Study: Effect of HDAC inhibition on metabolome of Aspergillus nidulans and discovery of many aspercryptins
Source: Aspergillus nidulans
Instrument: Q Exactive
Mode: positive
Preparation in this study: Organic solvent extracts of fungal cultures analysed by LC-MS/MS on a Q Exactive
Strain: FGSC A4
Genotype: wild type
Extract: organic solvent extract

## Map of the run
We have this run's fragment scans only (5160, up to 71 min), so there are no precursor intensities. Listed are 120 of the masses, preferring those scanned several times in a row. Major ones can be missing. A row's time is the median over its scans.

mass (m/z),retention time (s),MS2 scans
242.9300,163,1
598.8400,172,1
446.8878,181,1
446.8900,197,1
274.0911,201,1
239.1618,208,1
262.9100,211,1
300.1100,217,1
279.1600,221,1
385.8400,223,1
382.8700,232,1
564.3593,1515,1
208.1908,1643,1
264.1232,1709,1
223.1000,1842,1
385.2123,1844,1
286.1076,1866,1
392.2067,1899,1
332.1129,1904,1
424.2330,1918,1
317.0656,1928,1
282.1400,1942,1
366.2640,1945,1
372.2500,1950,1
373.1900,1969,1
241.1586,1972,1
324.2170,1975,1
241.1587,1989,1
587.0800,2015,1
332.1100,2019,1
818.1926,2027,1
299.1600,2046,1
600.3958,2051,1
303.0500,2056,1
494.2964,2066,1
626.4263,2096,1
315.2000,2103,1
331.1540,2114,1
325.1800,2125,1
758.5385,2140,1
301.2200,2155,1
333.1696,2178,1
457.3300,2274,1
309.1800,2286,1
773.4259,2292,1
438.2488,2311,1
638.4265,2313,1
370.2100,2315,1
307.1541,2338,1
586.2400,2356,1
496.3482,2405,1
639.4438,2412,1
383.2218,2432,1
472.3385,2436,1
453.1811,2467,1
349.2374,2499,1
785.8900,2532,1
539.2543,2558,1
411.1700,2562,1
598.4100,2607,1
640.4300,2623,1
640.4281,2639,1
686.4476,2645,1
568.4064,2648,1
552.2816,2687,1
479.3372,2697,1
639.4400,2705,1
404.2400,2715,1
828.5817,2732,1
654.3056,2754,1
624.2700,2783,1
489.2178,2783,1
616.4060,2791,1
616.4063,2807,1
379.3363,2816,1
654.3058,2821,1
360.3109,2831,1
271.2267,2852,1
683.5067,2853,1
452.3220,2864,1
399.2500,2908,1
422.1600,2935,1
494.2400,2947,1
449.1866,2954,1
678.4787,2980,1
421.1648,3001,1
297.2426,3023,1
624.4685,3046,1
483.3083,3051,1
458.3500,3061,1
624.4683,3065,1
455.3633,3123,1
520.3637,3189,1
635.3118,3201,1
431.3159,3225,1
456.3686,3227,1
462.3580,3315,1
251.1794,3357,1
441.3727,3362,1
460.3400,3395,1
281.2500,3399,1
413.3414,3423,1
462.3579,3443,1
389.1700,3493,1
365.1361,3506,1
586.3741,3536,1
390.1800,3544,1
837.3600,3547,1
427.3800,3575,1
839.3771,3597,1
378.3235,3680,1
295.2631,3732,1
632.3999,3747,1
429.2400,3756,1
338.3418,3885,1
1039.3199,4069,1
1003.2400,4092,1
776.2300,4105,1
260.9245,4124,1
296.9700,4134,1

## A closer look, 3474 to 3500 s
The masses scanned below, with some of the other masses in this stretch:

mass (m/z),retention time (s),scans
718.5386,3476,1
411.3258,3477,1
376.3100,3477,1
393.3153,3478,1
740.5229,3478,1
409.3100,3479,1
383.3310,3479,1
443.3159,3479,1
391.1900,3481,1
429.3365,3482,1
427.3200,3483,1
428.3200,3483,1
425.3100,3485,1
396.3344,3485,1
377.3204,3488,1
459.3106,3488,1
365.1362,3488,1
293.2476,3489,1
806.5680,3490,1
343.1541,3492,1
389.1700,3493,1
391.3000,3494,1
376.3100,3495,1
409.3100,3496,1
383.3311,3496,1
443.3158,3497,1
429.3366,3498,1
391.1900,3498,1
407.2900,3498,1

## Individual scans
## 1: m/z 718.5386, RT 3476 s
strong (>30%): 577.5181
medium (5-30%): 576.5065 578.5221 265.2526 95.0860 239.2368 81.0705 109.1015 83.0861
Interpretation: phosphatidylethanolamine; PE 34:1; C39H76NO8P; [M+H]+.
Annotated peaks:
  81.0705: C6H9+
  83.0861: C6H11+
  95.0860: C7H11+
  109.1015: C8H13+
  239.2368: C16H31O+
  265.2526: C18H33O+

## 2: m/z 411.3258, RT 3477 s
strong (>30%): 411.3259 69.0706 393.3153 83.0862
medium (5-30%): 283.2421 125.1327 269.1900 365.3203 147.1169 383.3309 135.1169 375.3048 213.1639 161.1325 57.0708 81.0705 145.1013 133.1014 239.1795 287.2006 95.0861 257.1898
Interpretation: Composition C28H43O2+; not identified further.
Annotated peaks:
  57.0708: C4H9+
  69.0706: C5H9+
  81.0705: C6H9+
  83.0862: C6H11+
  95.0861: C7H11+
  125.1327: C9H17+
  133.1014: C10H13+
  135.1169: C10H15+
  145.1013: C11H13+
  147.1169: C11H15+
  161.1325: C12H17+
  213.1639: C16H21+
  239.1795: C18H23+
  257.1898: C18H25O+
  269.1900: C19H25O+
  283.2421: C21H31+
  287.2006: C19H27O2+
  365.3203: C27H41+ (loss of CH2O2)
  375.3048: C28H39+ (loss of 2 H2O)
  383.3309: C27H43O+ (loss of CO)
  393.3153: C28H41O+ (loss of H2O)
  411.3259: C28H43O2+ (precursor)

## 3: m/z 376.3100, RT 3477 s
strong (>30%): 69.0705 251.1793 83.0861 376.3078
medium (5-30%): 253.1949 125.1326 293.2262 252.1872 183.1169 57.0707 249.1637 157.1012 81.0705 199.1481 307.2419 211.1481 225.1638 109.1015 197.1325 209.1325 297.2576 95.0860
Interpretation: Small ions: 157.1012 C12H13+, 125.1326 C9H17+, 109.1015 C8H13+, 95.0860 C7H11+, 83.0861 C6H11+, 81.0705 C6H9+, 69.0705 C5H9+, 57.0707 C4H9+.

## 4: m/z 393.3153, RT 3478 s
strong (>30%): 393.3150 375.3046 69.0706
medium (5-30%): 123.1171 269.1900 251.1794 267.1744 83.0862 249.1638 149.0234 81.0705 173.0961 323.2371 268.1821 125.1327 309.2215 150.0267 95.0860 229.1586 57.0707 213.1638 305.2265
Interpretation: Composition C28H41O+; not identified further.
Annotated peaks:
  57.0707: C4H9+
  69.0706: C5H9+
  81.0705: C6H9+
  83.0862: C6H11+
  95.0860: C7H11+
  123.1171: C9H15+
  125.1327: C9H17+
  173.0961: C12H13O+
  213.1638: C16H21+
  229.1586: C16H21O+
  249.1638: C19H21+
  251.1794: C19H23+
  267.1744: C19H23O+
  268.1821: C19H24O+•
  269.1900: C19H25O+
  305.2265: C23H29+ (loss of C5H12O)
  309.2215: C22H29O+ (loss of C6H12)
  323.2371: C23H31O+ (loss of C5H10)
  375.3046: C28H39+ (loss of H2O)
  393.3150: C28H41O+ (precursor)

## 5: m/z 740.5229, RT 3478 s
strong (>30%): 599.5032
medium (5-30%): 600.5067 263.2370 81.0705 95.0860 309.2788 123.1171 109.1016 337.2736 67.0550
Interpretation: [M+H]+ of PE 36:4, C41H74NO8P (rule-based lipid annotation).
Annotated peaks:
  67.0550: C5H7+
  81.0705: C6H9+
  95.0860: C7H11+
  109.1016: C8H13+
  123.1171: C9H15+
  263.2370: C18H31O+
  309.2788: C20H37O2+
  337.2736: C21H37O3+
  599.5032: C39H67O4+

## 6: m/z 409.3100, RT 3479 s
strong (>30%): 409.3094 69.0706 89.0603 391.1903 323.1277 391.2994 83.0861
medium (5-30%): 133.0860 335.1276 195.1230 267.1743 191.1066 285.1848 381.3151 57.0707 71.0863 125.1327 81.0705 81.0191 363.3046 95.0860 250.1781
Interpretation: Best ion formula, uncertain: C28H41O2+.
Annotated peaks:
  57.0707: C4H9+
  69.0706: C5H9+
  71.0863: C5H11+
  81.0705: C6H9+
  83.0861: C6H11+
  95.0860: C7H11+
  125.1327: C9H17+
  191.1066: C12H15O2+
  267.1743: C19H23O+
  285.1848: C19H25O2+
  363.3046: C27H39+ (loss of CH2O2)
  381.3151: C27H41O+ (loss of CO)
  391.2994: C28H39O+ (loss of H2O)
  409.3094: C28H41O2+ (precursor)
Chance of each structure for C28H42O3 [M+H-H2O]+:
  5,8-Epidioxyergosta-6,9(11),22-trien-3-ol, CC(C)C(C)C=CC(C)C1CCC2C34C=CC5(CC(O)CCC5(C)C3=CCC12C)OO4 0.20
  not listed 0.80

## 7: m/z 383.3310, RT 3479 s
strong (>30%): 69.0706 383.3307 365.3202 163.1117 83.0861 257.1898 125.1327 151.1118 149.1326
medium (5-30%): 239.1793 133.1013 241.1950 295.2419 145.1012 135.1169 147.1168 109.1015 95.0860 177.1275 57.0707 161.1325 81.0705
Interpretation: Composition C27H43O+; not identified further.
Annotated peaks:
  57.0707: C4H9+
  69.0706: C5H9+
  81.0705: C6H9+
  83.0861: C6H11+
  95.0860: C7H11+
  109.1015: C8H13+
  125.1327: C9H17+
  133.1013: C10H13+
  135.1169: C10H15+
  145.1012: C11H13+
  147.1168: C11H15+
  149.1326: C11H17+
  151.1118: C10H15O+
  161.1325: C12H17+
  163.1117: C11H15O+
  177.1275: C12H17O+
  239.1793: C18H23+
  241.1950: C18H25+
  257.1898: C18H25O+
  295.2419: C22H31+ (loss of C5H12O)
  365.3202: C27H41+ (loss of H2O)
  383.3307: C27H43O+ (precursor)

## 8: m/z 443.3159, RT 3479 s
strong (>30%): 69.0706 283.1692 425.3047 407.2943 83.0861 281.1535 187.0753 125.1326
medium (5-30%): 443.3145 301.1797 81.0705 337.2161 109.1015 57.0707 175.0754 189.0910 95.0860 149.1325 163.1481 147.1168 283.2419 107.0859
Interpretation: Composition C28H43O4+; not identified further.
Annotated peaks:
  57.0707: C4H9+
  69.0706: C5H9+
  81.0705: C6H9+
  83.0861: C6H11+
  95.0860: C7H11+
  107.0859: C8H11+
  109.1015: C8H13+
  125.1326: C9H17+
  147.1168: C11H15+
  149.1325: C11H17+
  163.1481: C12H19+
  175.0754: C11H11O2+
  187.0753: C12H11O2+
  189.0910: C12H13O2+
  283.1692: C19H23O2+
  283.2419: C21H31+
  301.1797: C19H25O3+
  407.2943: C28H39O2+ (loss of 2 H2O)
  425.3047: C28H41O3+ (loss of H2O)
  443.3145: C28H43O4+ (precursor)

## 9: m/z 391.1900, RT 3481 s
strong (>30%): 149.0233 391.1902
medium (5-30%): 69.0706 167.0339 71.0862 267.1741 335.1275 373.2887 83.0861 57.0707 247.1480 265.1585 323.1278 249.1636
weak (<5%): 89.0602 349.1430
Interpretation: Neutral losses: C4H8 to 335.1275. Formula candidates: C25H27O4+ 0.77. Assuming C25H27O4+: peaks explained: 349.1430 C22H21O4+, 335.1275 C21H19O4+, 323.1278 C20H19O4+, 267.1741 C19H23O+, 265.1585 C19H21O+, 249.1636 C19H21+, 247.1480 C19H19+, 167.0339 C8H7O4+, 149.0233 C8H5O3+, 83.0861 C6H11+, 71.0862 C5H11+, 69.0706 C5H9+, 57.0707 C4H9+. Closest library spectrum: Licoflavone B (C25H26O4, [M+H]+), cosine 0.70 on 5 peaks; too weak to name it.

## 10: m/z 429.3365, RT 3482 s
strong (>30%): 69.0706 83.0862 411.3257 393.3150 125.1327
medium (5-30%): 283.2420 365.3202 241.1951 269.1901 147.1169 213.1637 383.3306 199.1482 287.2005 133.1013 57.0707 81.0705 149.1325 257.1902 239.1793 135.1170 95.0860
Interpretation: Composition C28H45O3+; not identified further.
Annotated peaks:
  57.0707: C4H9+
  69.0706: C5H9+
  81.0705: C6H9+
  83.0862: C6H11+
  95.0860: C7H11+
  125.1327: C9H17+
  133.1013: C10H13+
  135.1170: C10H15+
  147.1169: C11H15+
  149.1325: C11H17+
  199.1482: C15H19+
  213.1637: C16H21+
  239.1793: C18H23+
  241.1951: C18H25+
  257.1902: C18H25O+
  269.1901: C19H25O+
  283.2420: C21H31+
  287.2005: C19H27O2+
  365.3202: C27H41+ (loss of CH2O2 + H2O)
  383.3306: C27H43O+ (loss of CH2O2)
  393.3150: C28H41O+ (loss of 2 H2O)
  411.3257: C28H43O2+ (loss of H2O)

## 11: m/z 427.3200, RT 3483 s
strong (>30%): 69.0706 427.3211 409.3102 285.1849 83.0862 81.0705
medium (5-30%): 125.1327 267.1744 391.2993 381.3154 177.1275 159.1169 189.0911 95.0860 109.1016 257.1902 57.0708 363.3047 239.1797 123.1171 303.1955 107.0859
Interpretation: Composition C28H43O3+; not identified further. Class: Steroids and steroid derivatives.
Annotated peaks:
  57.0708: C4H9+
  69.0706: C5H9+
  81.0705: C6H9+
  83.0862: C6H11+
  95.0860: C7H11+
  107.0859: C8H11+
  109.1016: C8H13+
  123.1171: C9H15+
  125.1327: C9H17+
  159.1169: C12H15+
  177.1275: C12H17O+
  189.0911: C12H13O2+
  239.1797: C18H23+
  257.1902: C18H25O+
  267.1744: C19H23O+
  285.1849: C19H25O2+
  303.1955: C19H27O3+
  363.3047: C27H39+ (loss of CH2O2 + H2O)
  381.3154: C27H41O+ (loss of CH2O2)
  391.2993: C28H39O+ (loss of 2 H2O)
  409.3102: C28H41O2+ (loss of H2O)
  427.3211: C28H43O3+ (precursor)

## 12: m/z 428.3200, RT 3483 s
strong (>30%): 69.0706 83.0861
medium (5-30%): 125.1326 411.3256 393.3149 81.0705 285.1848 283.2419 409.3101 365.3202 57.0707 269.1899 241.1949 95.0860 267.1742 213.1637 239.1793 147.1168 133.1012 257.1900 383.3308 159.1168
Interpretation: Formula candidates: C24H46NO3S+ 0.66. If right, neutral C24H45NO3S, [M+H]+. Assuming C24H46NO3S+: peaks explained: 283.2419 C21H31+, 213.1637 C16H21+, 159.1168 C12H15+, 147.1168 C11H15+, 133.1012 C10H13+, 125.1326 C9H17+, 95.0860 C7H11+, 83.0861 C6H11+, 81.0705 C6H9+, 69.0706 C5H9+, 57.0707 C4H9+.

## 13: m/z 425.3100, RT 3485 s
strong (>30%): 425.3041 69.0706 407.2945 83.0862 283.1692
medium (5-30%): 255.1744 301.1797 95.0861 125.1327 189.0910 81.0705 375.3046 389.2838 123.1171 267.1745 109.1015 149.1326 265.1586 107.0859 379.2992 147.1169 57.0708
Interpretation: Small ions: 149.1326 C11H17+, 147.1169 C11H15+, 125.1327 C9H17+, 123.1171 C9H15+, 109.1015 C8H13+, 107.0859 C8H11+, 95.0861 C7H11+, 83.0862 C6H11+, 81.0705 C6H9+, 69.0706 C5H9+.

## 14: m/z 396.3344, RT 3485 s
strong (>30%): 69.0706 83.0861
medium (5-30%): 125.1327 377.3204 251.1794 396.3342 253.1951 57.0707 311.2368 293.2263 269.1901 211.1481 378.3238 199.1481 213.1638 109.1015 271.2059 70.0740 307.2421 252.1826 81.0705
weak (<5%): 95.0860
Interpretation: Small ions: 125.1327 C9H17+, 109.1015 C8H13+, 83.0861 C6H11+, 81.0705 C6H9+, 69.0706 C5H9+, 57.0707 C4H9+.

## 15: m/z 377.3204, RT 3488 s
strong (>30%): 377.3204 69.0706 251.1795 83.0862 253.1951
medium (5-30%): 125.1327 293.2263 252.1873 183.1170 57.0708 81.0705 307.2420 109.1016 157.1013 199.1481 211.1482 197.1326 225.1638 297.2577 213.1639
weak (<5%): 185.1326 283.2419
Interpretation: Composition C28H41+; not identified further. Class: Steroids and steroid derivatives.
Annotated peaks:
  57.0708: C4H9+
  69.0706: C5H9+
  81.0705: C6H9+
  83.0862: C6H11+
  109.1016: C8H13+
  125.1327: C9H17+
  157.1013: C12H13+
  183.1170: C14H15+
  185.1326: C14H17+
  197.1326: C15H17+
  199.1481: C15H19+
  211.1482: C16H19+
  213.1639: C16H21+
  225.1638: C17H21+
  251.1795: C19H23+
  252.1873: C19H24+•
  253.1951: C19H25+
  283.2419: C21H31+ (loss of C7H10)
  293.2263: C22H29+ (loss of C6H12)
  297.2577: C22H33+ (loss of C6H8)
  307.2420: C23H31+ (loss of C5H10)
  377.3204: C28H41+ (precursor)

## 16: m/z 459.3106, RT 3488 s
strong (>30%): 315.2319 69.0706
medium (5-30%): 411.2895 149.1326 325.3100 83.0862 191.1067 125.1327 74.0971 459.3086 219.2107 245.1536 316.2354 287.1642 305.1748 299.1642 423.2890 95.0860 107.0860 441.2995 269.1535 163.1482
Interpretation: Composition C28H43O5+; not identified further. Class: Prenol lipids.
Annotated peaks:
  69.0706: C5H9+
  83.0862: C6H11+
  95.0860: C7H11+
  107.0860: C8H11+
  125.1327: C9H17+
  149.1326: C11H17+
  163.1482: C12H19+
  191.1067: C12H15O2+
  219.2107: C16H27+
  245.1536: C16H21O2+
  269.1535: C18H21O2+
  287.1642: C18H23O3+
  299.1642: C19H23O3+
  305.1748: C18H25O4+
  315.2319: C21H31O2+
  411.2895: C27H39O3+ (loss of CH4O2)
  423.2890: C28H39O3+ (loss of 2 H2O)
  441.2995: C28H41O4+ (loss of H2O)
  459.3086: C28H43O5+ (precursor)

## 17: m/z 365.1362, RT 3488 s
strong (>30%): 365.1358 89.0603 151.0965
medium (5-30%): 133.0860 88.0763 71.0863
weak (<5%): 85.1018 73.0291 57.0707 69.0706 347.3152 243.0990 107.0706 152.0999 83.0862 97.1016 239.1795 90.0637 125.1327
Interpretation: Best ion formula, uncertain: C20H22NaO5+.
Annotated peaks:
  57.0707: C4H9+
  69.0706: C5H9+
  71.0863: C5H11+
  73.0291: C3H5O2+
  83.0862: C6H11+
  85.1018: C6H13+
  97.1016: C7H13+
  107.0706: C4H11O3+
  125.1327: C9H17+
  151.0965: C6H15O4+
  243.0990: C13H16NaO3+
  365.1358: C20H22NaO5+ (precursor)

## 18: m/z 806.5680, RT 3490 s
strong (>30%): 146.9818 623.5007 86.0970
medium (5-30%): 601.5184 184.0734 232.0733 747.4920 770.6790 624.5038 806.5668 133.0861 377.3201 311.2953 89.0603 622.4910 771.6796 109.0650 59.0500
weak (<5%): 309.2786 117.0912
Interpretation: Best ion formula, uncertain: C44H82NNaO8P+. Class: Glycerophospholipids.
Annotated peaks:
  59.0500: C3H7O+
  86.0970: C5H12N+
  109.0650: C7H9O+
  117.0912: C6H13O2+
  146.9818: C2H5NaO4P+
  311.2953: C20H39O2+
  806.5668: C44H82NNaO8P+ (precursor)

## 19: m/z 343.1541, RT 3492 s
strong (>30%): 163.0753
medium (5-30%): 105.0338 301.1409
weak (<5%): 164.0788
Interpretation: Likely Di(propylene glycol) dibenzoate, CC(COCC(C)OC(=O)c1ccccc1)OC(=O)c1ccccc1 or a close isomer (C20H22O5, [M+H]+). Class: Benzene and substituted derivatives.
Annotated peaks:
  105.0338: C7H5O+
  163.0753: C10H11O2+
Chance of each structure for C20H22O5 [M+H]+:
  Di(propylene glycol) dibenzoate, CC(COCC(C)OC(=O)c1ccccc1)OC(=O)c1ccccc1 0.34
  2-(2-benzoyloxypropoxy)propyl benzoate, CC(COC(=O)c1ccccc1)OCC(C)OC(=O)c1ccccc1 0.09
  3-(3-benzoyloxypropoxy)propyl benzoate, O=C(OCCCOCCCOC(=O)c1ccccc1)c1ccccc1 0.08
  2-(1-benzoyloxypropan-2-yloxy)propyl benzoate, CC(COC(=O)c1ccccc1)OC(C)COC(=O)c1ccccc1 0.08
  not listed 0.41

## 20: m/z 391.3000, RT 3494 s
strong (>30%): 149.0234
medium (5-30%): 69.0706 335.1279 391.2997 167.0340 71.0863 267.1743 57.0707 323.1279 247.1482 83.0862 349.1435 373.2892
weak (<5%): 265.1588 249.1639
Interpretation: Composition C28H39O+; not identified further. This ion alone may not settle the call.

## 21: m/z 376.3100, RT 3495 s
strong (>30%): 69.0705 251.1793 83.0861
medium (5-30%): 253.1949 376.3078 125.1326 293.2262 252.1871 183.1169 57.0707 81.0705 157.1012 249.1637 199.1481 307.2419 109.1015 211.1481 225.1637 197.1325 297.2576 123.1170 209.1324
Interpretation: Small ions: 157.1012 C12H13+, 125.1326 C9H17+, 123.1170 C9H15+, 109.1015 C8H13+, 83.0861 C6H11+, 81.0705 C6H9+, 69.0705 C5H9+, 57.0707 C4H9+.

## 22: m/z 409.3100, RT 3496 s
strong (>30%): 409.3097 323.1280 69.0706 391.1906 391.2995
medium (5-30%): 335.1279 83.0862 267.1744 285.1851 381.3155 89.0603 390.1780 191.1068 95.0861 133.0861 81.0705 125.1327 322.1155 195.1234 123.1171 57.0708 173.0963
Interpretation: Composition C28H41O2+; not identified further. Class: Steroids and steroid derivatives.
Annotated peaks:
  57.0708: C4H9+
  69.0706: C5H9+
  81.0705: C6H9+
  83.0862: C6H11+
  95.0861: C7H11+
  123.1171: C9H15+
  125.1327: C9H17+
  173.0963: C12H13O+
  191.1068: C12H15O2+
  267.1744: C19H23O+
  285.1851: C19H25O2+
  381.3155: C27H41O+ (loss of CO)
  391.2995: C28H39O+ (loss of H2O)
  409.3097: C28H41O2+ (precursor)

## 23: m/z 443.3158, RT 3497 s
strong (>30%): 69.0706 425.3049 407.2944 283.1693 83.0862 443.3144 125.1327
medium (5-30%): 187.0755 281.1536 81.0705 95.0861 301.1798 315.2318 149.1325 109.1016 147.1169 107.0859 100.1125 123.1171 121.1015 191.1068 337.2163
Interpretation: Composition C28H43O4+; not identified further.
Annotated peaks:
  69.0706: C5H9+
  81.0705: C6H9+
  83.0862: C6H11+
  95.0861: C7H11+
  107.0859: C8H11+
  109.1016: C8H13+
  121.1015: C9H13+
  123.1171: C9H15+
  125.1327: C9H17+
  147.1169: C11H15+
  149.1325: C11H17+
  187.0755: C12H11O2+
  191.1068: C12H15O2+
  283.1693: C19H23O2+
  301.1798: C19H25O3+
  315.2318: C21H31O2+
  407.2944: C28H39O2+ (loss of 2 H2O)
  425.3049: C28H41O3+ (loss of H2O)
  443.3144: C28H43O4+ (precursor)

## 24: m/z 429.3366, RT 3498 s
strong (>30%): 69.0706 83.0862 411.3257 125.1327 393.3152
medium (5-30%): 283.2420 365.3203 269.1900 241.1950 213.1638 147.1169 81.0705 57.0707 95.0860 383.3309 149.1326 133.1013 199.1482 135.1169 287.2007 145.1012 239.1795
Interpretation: Composition C28H45O3+; not identified further.
Annotated peaks:
  57.0707: C4H9+
  69.0706: C5H9+
  81.0705: C6H9+
  83.0862: C6H11+
  95.0860: C7H11+
  125.1327: C9H17+
  133.1013: C10H13+
  135.1169: C10H15+
  145.1012: C11H13+
  147.1169: C11H15+
  149.1326: C11H17+
  199.1482: C15H19+
  213.1638: C16H21+
  239.1795: C18H23+
  241.1950: C18H25+
  269.1900: C19H25O+
  283.2420: C21H31+
  287.2007: C19H27O2+
  365.3203: C27H41+ (loss of CH2O2 + H2O)
  383.3309: C27H43O+ (loss of CH2O2)
  393.3152: C28H41O+ (loss of 2 H2O)
  411.3257: C28H43O2+ (loss of H2O)
Chance of each structure for C28H44O3 [M+H]+:
  Ergosterol peroxide, CC(C)C(C)C=CC(C)C1CCC2C1(C)CCC1C23C=CC2(CC(O)CCC12C)OO3 0.06
  3beta,5alpha-dihydroxyergosta-7,22-dien-6-one, CC(C)C(C)C=CC(C)C1CCC2C3=CC(=O)C4(O)CC(O)CCC4(C)C3CCC21C 0.05
  not listed 0.89

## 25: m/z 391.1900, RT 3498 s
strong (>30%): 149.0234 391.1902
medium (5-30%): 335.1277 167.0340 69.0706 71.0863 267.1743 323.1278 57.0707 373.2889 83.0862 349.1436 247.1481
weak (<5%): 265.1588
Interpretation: Best ion formula, uncertain: C25H27O4+.
Annotated peaks:
  57.0707: C4H9+
  69.0706: C5H9+
  71.0863: C5H11+
  83.0862: C6H11+
  149.0234: C8H5O3+
  167.0340: C8H7O4+
  247.1481: C19H19+
  265.1588: C19H21O+
  267.1743: C19H23O+
  323.1278: C20H19O4+ (loss of C5H8)
  335.1277: C21H19O4+ (loss of C4H8)
  349.1436: C22H21O4+ (loss of C3H6)
  391.1902: C25H27O4+ (precursor)

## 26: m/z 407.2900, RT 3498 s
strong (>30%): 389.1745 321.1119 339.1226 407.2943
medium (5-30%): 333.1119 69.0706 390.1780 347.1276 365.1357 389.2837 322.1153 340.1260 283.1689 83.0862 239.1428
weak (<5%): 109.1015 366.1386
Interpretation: Small ions: 83.0862 C6H11+, 69.0706 C5H9+.

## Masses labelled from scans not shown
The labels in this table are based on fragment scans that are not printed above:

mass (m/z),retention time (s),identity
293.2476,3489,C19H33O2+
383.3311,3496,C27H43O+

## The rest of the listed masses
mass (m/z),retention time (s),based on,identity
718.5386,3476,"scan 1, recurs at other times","PE 34:1, C39H76NO8P [M+H]+ (perhaps background, or a peak's tail)"
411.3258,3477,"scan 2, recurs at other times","C28H43O2+ (perhaps background, or a peak's tail)"
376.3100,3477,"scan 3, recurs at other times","unknown (perhaps background, or a peak's tail)"
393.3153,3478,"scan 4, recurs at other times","C28H41O+ (perhaps background, or a peak's tail)"
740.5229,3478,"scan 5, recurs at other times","PE 36:4, C41H74NO8P [M+H]+ (perhaps background, or a peak's tail)"
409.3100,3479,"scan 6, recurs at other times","tentatively C28H41O2+ (perhaps background, or a peak's tail)"
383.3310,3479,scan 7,C27H43O+
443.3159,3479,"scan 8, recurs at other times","C28H43O4+ (perhaps background, or a peak's tail)"
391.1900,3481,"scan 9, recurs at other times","unknown (perhaps background, or a peak's tail)"
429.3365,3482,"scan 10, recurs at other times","C28H45O3+ (perhaps background, or a peak's tail)"
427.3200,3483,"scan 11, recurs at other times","C28H43O3+ (perhaps background, or a peak's tail)"
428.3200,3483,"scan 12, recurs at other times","unknown (perhaps background, or a peak's tail)"
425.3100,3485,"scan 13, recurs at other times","unknown (perhaps background, or a peak's tail)"
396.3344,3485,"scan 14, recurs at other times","unknown (perhaps background, or a peak's tail)"
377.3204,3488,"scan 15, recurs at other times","C28H41+ (perhaps background, or a peak's tail)"
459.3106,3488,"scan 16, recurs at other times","C28H43O5+ (perhaps background, or a peak's tail)"
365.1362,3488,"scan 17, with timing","probably [M+Na]+ of the molecule that gives 343.1541 (likely Di(propylene glycol) dibenzoate or an isomer), usually a lab contaminant"
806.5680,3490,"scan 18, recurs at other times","tentatively C44H82NNaO8P+ (perhaps background, or a peak's tail)"
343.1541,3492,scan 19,"likely Di(propylene glycol) dibenzoate or an isomer, C20H22O5 [M+H]+, usually a lab contaminant"
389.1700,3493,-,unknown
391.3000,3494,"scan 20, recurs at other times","probably C28H39O+ (perhaps background, or a peak's tail)"
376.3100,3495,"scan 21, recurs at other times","unknown (perhaps background, or a peak's tail)"
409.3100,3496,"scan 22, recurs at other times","C28H41O2+ (perhaps background, or a peak's tail)"
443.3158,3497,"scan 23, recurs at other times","C28H43O4+ (perhaps background, or a peak's tail)"
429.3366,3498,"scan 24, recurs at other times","C28H45O3+ (perhaps background, or a peak's tail)"
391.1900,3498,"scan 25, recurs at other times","tentatively C25H27O4+ (perhaps background, or a peak's tail)"
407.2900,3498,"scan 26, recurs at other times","unknown (perhaps background, or a peak's tail)"

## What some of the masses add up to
- At 3492 s, 2 masses probably come from one molecule, likely Di(propylene glycol) dibenzoate or an isomer (C20H22O5), usually a lab contaminant: 343.1541 [M+H]+ and 365.1362 [M+Na]+.